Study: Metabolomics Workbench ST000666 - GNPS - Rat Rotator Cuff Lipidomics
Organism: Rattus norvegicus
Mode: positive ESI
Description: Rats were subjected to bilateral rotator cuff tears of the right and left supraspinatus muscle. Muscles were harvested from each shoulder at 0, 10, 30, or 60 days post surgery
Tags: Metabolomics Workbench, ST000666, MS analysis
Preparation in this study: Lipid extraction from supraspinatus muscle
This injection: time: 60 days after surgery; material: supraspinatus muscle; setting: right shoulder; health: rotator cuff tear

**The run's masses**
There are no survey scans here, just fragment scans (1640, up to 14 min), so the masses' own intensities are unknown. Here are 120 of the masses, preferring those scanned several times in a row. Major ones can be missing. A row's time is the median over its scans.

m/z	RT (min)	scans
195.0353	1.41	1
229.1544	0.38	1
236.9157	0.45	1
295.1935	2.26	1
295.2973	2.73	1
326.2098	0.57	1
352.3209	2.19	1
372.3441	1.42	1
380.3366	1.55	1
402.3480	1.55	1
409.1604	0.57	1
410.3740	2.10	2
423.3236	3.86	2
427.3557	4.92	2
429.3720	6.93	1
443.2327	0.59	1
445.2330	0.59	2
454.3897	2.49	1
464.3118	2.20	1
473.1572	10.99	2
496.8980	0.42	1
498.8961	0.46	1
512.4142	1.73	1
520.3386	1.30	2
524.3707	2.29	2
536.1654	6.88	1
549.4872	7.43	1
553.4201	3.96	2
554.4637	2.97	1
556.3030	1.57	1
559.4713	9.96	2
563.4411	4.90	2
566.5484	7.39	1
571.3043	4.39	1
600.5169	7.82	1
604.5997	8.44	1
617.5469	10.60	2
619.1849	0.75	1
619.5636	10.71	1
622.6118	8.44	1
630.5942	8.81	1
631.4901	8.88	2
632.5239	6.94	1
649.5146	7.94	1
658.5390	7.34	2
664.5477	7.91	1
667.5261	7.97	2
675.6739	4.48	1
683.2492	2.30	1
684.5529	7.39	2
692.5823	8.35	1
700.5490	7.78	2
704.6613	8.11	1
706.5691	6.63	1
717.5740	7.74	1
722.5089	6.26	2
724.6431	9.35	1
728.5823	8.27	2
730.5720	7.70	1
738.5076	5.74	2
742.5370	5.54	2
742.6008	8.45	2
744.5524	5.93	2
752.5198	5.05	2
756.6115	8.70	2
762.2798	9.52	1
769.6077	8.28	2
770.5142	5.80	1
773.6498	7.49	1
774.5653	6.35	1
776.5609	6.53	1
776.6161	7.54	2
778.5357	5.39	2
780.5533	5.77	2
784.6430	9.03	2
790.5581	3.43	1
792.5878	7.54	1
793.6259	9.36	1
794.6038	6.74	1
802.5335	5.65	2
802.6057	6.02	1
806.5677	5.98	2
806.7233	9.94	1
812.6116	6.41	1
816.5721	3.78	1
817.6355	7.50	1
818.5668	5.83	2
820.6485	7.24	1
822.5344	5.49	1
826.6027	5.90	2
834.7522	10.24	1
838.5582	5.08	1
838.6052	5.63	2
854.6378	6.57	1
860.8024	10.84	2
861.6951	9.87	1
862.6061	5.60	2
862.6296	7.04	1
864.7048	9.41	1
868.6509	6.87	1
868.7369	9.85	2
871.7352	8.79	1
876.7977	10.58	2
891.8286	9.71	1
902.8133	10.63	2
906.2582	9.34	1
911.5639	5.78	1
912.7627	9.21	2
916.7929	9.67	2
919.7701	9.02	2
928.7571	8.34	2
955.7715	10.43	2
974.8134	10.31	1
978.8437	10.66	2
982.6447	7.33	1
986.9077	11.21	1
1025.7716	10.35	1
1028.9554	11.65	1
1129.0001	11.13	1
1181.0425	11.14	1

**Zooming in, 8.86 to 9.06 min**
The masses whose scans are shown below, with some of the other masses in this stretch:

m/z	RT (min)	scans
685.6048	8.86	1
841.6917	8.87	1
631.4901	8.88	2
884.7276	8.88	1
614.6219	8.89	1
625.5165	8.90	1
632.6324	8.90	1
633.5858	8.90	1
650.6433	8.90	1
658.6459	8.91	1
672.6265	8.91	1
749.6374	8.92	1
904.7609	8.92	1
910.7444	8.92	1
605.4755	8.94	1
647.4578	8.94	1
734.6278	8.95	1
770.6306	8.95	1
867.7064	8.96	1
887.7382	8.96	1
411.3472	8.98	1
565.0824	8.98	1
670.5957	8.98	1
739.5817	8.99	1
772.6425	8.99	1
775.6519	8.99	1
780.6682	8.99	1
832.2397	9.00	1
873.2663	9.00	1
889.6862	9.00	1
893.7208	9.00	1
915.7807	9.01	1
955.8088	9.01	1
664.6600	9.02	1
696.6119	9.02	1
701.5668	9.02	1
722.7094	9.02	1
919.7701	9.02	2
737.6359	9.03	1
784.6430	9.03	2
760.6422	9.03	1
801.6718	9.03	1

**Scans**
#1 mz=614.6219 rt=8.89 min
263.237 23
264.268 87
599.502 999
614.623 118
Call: Tentative composition C42H80NO+. This ion alone may not settle the call. Some main peaks are unassigned, so the spectrum may be mixed.

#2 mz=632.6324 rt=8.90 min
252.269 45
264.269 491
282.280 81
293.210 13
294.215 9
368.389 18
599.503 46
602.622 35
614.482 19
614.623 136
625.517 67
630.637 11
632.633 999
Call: Ion formula C42H82NO2+; adduct and structure open. Likely class: Sphingolipids.
Fragment ions:
252.269 C17H34N+
264.269 C18H34N+
282.280 C18H36NO+
602.622 C41H80NO+ (loss of CH2O)
614.623 C42H80NO+ (loss of H2O)
632.633 C42H82NO2+ precursor

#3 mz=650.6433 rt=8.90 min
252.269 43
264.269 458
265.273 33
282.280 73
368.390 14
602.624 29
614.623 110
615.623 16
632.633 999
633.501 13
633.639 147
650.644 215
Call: Cer 18:1;O2/24:0, C42H83NO3, [M+H]+; ceramide by its class-specific fragments. Double-bond positions are not determined.
Fragment ions:
252.269 C17H34N+
264.269 C18H34N+
282.280 C18H36NO+
614.623 C42H80NO+ (loss of 2 H2O)
632.633 C42H82NO2+ (loss of H2O)
650.644 C42H84NO3+ precursor

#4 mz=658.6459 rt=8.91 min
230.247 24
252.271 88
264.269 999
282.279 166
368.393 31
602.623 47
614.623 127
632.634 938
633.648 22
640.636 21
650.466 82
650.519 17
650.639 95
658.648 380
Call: Tentative composition C44H84NO2+. Likely class: Sphingolipids. This scan alone may not settle the call.
Fragment ions:
264.269 C18H34N+
282.279 C18H36NO+
602.623 C41H80NO+ (loss of C3H4O)
614.623 C42H80NO+ (loss of C2H4O)
632.634 C42H82NO2+ (loss of C2H2)
658.648 C44H84NO2+ precursor

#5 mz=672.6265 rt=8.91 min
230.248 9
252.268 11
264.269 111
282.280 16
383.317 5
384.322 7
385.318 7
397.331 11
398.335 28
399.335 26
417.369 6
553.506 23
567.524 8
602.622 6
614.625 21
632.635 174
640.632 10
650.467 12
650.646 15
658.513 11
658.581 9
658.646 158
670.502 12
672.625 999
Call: Comes out with scan 3, and the two masses fit one molecule, C42H83NO3, as [M+H]+ there and [M+Na]+ here. Tentatively the lipid Cer 42:1;O2 (C42H83NO3, [M+Na]+). This ion alone may not settle the call.
Fragment ions:
230.248 C14H32NO+
252.268 C17H34N+
264.269 C18H34N+
282.280 C18H36NO+
672.625 C42H83NNaO3+ precursor

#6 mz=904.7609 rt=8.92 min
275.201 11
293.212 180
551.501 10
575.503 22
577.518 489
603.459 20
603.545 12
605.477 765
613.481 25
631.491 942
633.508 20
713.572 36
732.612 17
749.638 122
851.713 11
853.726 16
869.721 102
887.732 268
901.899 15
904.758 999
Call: C55H98O8, [M+NH4]+: TG 52:4;O2 or an isomer (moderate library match). Belongs to triacylglycerol.
Fragment ions:
293.212 C18H29O3+
577.518 C37H69O4+
603.459 C37H63O6+
605.477 C37H65O6+
631.491 C39H67O6+
887.732 C55H99O8+ (loss of NH3)
904.758 C55H102NO8+ precursor

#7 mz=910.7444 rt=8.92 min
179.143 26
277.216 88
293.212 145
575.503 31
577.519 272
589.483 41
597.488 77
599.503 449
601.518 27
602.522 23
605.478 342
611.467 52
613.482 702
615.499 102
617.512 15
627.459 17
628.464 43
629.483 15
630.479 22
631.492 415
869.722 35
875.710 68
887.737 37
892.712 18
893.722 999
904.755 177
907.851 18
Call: Tentative composition C57H100NO7+.
Fragment ions:
277.216 C18H29O2+
293.212 C18H29O3+
577.519 C37H69O4+
589.483 C37H65O5+
597.488 C39H65O4+
599.503 C39H67O4+
605.478 C37H65O6+
611.467 C39H63O5+
613.482 C39H65O5+
615.499 C39H67O5+
631.492 C39H67O6+
875.710 C57H95O6+ (loss of H2O + NH3)
893.722 C57H97O7+ (loss of NH3)

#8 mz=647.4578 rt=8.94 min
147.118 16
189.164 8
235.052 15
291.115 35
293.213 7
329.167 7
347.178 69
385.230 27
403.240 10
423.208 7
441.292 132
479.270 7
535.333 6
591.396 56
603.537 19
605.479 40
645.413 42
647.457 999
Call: Likely formula C42H63O3P ([M+H]+, ion C42H64O3P+). Likely class: Benzene and substituted derivatives.
Chance of each structure for C42H63O3P [M+H]+:
Irgafos 168, CC(C)(C)c1ccc(OP(Oc2ccc(C(C)(C)C)cc2C(C)(C)C)Oc2ccc(C(C)(C)C)cc2C(C)(C)C)c(C(C)(C)C)c1, p=40%
tris(3,5-ditert-butylphenyl) phosphite, CC(C)(C)c1cc(OP(Oc2cc(C(C)(C)C)cc(C(C)(C)C)c2)Oc2cc(C(C)(C)C)cc(C(C)(C)C)c2)cc(C(C)(C)C)c1, p=3%
other, p=57%
Fragment ions:
147.118 C11H15+
189.164 C14H21+
235.052 C12H12O3P+
291.115 C16H20O3P+
403.240 C24H36O3P+
423.208 C26H32O3P+
479.270 C30H40O3P+
535.333 C34H48O3P+
591.396 C38H56O3P+ (loss of C4H8)
647.457 C42H64O3P+ precursor

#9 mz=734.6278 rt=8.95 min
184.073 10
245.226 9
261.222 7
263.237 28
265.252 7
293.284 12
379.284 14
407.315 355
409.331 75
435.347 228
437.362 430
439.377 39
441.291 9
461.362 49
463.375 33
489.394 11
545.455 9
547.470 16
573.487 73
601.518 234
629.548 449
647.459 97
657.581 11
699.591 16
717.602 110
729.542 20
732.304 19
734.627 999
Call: Level 3: TG 42:3 | C45H80O6 | [M+NH4]+.
Fragment ions:
263.237 C18H31O+
407.315 C25H43O4+
409.331 C25H45O4+
435.347 C27H47O4+
437.362 C27H49O4+
439.377 C27H51O4+
461.362 C29H49O4+
573.487 C37H65O4+
601.518 C39H69O4+
629.548 C41H73O4+
717.602 C45H81O6+ (loss of NH3)
734.627 C45H84NO6+ precursor

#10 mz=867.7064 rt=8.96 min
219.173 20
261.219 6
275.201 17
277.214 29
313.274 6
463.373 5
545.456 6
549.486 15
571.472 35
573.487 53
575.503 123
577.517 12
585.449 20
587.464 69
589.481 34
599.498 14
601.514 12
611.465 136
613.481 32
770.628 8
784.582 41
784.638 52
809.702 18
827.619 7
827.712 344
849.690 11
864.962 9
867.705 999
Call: Tentative composition C55H95O7+.
Fragment ions:
219.173 C15H23O+
275.201 C18H27O2+
549.486 C35H65O4+
571.472 C37H63O4+
573.487 C37H65O4+
575.503 C37H67O4+
585.449 C37H61O5+
587.464 C37H63O5+
589.481 C37H65O5+
611.465 C39H63O5+
613.481 C39H65O5+
784.638 C53H84O4+•
809.702 C53H93O5+ (loss of C2H2O2)
867.705 C55H95O7+ precursor

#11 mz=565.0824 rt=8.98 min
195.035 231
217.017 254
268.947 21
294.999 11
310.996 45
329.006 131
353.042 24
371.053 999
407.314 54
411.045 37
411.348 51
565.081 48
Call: Ranked ion formulas (unconfirmed): C16H27N2O16P2+ 0.18. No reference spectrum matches.

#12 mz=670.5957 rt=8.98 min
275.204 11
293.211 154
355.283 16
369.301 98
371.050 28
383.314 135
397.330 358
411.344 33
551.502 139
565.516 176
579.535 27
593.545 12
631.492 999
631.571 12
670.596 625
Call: Ion formula C40H80NO6+; adduct and structure open.

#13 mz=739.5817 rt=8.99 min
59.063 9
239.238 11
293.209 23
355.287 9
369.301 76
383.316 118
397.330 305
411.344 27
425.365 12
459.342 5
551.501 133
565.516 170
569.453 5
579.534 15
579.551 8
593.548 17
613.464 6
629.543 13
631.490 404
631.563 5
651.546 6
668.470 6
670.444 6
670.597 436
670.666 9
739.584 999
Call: Elutes with scan 9, and together they fit one molecule, C45H80O6, as [M+NH4]+ there and [M+Na]+ here. That would make the ion C45H80NaO6+.
Fragment ions:
293.209 C16H30NaO3+
369.301 C22H41O4+
383.316 C23H43O4+
411.344 C23H48NaO4+
565.516 C34H70NaO4+
631.490 C37H68NaO6+
739.584 C45H80NaO6+ precursor

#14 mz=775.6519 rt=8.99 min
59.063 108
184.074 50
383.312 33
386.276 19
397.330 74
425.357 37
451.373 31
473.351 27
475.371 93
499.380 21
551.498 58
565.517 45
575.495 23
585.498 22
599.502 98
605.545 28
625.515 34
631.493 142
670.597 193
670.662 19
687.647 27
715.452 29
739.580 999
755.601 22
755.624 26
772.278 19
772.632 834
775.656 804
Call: Tentative composition C47H87N2O6+. This ion alone may not settle the call.

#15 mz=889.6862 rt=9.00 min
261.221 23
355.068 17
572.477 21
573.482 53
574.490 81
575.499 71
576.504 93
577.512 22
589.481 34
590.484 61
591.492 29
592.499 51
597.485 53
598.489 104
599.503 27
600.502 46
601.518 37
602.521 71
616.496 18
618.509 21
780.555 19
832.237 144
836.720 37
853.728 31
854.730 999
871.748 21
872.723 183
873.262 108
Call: Tentative composition C55H94NaO7+. This ion alone may not settle the call. Some main peaks are unassigned, so the spectrum may be mixed.

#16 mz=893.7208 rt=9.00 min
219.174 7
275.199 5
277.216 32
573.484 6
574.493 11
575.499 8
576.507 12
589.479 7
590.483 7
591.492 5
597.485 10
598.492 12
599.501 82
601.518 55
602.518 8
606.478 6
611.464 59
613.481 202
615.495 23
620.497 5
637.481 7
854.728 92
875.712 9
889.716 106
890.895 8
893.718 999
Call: Tentative composition C55H98NaO7+.
Fragment ions:
277.216 C18H29O2+
575.499 C35H68NaO4+
597.485 C37H66NaO4+
875.712 C55H96NaO6+ (loss of H2O)
893.718 C55H98NaO7+ precursor

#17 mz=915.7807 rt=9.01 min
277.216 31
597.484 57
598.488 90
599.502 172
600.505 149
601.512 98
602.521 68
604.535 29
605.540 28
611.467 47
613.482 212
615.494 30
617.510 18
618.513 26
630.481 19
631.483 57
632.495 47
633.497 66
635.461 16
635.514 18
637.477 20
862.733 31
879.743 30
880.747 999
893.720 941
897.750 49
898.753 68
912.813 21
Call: Ion formula C57H104NO7+; adduct and structure open. The selected precursor is its M+1 isotope peak.

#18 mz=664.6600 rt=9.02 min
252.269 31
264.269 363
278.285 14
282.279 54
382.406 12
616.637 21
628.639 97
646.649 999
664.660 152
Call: Cer 18:1;O2/25:0, C43H85NO3, [M+H]+; ceramide by its class-specific fragments.
Fragment ions:
264.269 C18H34N+
282.279 C18H36NO+
628.639 C43H82NO+ (loss of 2 H2O)
646.649 C43H84NO2+ (loss of H2O)
664.660 C43H86NO3+ precursor

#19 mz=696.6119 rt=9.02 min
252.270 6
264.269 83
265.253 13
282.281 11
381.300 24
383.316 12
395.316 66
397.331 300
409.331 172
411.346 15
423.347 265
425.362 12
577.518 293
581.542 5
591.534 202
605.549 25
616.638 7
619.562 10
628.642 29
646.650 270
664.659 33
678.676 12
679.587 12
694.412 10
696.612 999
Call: Tentative composition C42H82NO6+. Likely class: Glycerolipids.
Fragment ions:
264.269 C18H34N+
265.253 C18H33O+
381.300 C23H41O4+
395.316 C24H43O4+
397.331 C24H45O4+
409.331 C25H45O4+
411.346 C25H47O4+
423.347 C26H47O4+
425.362 C26H49O4+
577.518 C37H69O4+
591.534 C38H71O4+
605.549 C39H73O4+ (loss of C3H9NO2)
696.612 C42H82NO6+ precursor

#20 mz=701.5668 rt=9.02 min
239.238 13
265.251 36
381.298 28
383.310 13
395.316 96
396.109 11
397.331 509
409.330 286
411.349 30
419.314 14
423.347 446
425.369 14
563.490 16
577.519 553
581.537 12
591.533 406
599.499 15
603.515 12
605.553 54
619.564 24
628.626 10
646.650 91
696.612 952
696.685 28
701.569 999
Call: Tentative composition C42H78NaO6+. This ion alone may not settle the call.
Fragment ions:
605.553 C39H73O4+ (loss of C3H5NaO2)
701.569 C42H78NaO6+ precursor

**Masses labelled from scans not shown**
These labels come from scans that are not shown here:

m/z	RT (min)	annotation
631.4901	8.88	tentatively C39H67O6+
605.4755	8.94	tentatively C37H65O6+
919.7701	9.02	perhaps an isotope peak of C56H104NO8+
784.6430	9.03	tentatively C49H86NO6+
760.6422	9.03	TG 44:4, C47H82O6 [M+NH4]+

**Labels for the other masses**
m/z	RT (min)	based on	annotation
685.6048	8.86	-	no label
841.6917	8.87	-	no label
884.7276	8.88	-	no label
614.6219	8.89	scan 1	tentatively C42H80NO+ (the spectrum may be mixed)
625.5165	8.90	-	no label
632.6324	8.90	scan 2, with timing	probably [M+H-H2O]+ of the molecule that gives 650.6433 (Cer 18:1;O2/24:0)
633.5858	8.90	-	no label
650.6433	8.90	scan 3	Cer 18:1;O2/24:0, C42H83NO3 [M+H]+
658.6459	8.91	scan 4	tentatively C44H84NO2+
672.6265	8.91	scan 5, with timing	probably [M+Na]+ of the molecule that gives 650.6433 (Cer 18:1;O2/24:0)
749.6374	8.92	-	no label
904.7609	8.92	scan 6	tentatively TG 52:4;O2 or an isomer, C55H98O8 [M+NH4]+
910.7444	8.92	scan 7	tentatively C57H100NO7+
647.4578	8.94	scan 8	probably C42H63O3P [M+H]+
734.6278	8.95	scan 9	TG 42:3, C45H80O6 [M+NH4]+
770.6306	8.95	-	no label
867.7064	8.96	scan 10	tentatively C55H95O7+
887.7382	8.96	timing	probably [M+H]+ of the molecule that gives 904.7609 (tentatively TG 52:4;O2 or an isomer)
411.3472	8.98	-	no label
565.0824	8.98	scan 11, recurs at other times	no label (perhaps background, or a peak's tail)
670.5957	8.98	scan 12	probably C40H80NO6+
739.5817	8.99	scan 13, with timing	probably [M+Na]+ of the molecule that gives 734.6278 (TG 42:3)
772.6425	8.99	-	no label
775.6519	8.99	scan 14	tentatively C47H87N2O6+
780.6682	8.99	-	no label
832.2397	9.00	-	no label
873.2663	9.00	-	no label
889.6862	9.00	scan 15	tentatively C55H94NaO7+ (the spectrum may be mixed)
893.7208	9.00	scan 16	tentatively C55H98NaO7+
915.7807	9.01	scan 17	perhaps an isotope peak of C57H104NO7+
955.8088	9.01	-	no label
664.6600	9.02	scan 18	Cer 18:1;O2/25:0, C43H85NO3 [M+H]+
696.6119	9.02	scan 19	tentatively C42H82NO6+
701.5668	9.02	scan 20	tentatively C42H78NaO6+
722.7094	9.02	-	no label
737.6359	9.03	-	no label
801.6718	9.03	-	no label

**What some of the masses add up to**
- At 8.90 min, 3 masses probably come from one molecule, Cer 18:1;O2/24:0 (C42H83NO3): 650.6433 [M+H]+, 672.6265 [M+Na]+ and 632.6324 [M+H-H2O]+.
- At 8.92 min, 2 masses probably come from one molecule, tentatively TG 52:4;O2 or an isomer (C55H98O8): 904.7609 [M+NH4]+ and 887.7382 [M+H]+.
- At 8.95 min, 2 masses probably come from one molecule, TG 42:3 (C45H80O6): 734.6278 [M+NH4]+ and 739.5817 [M+Na]+.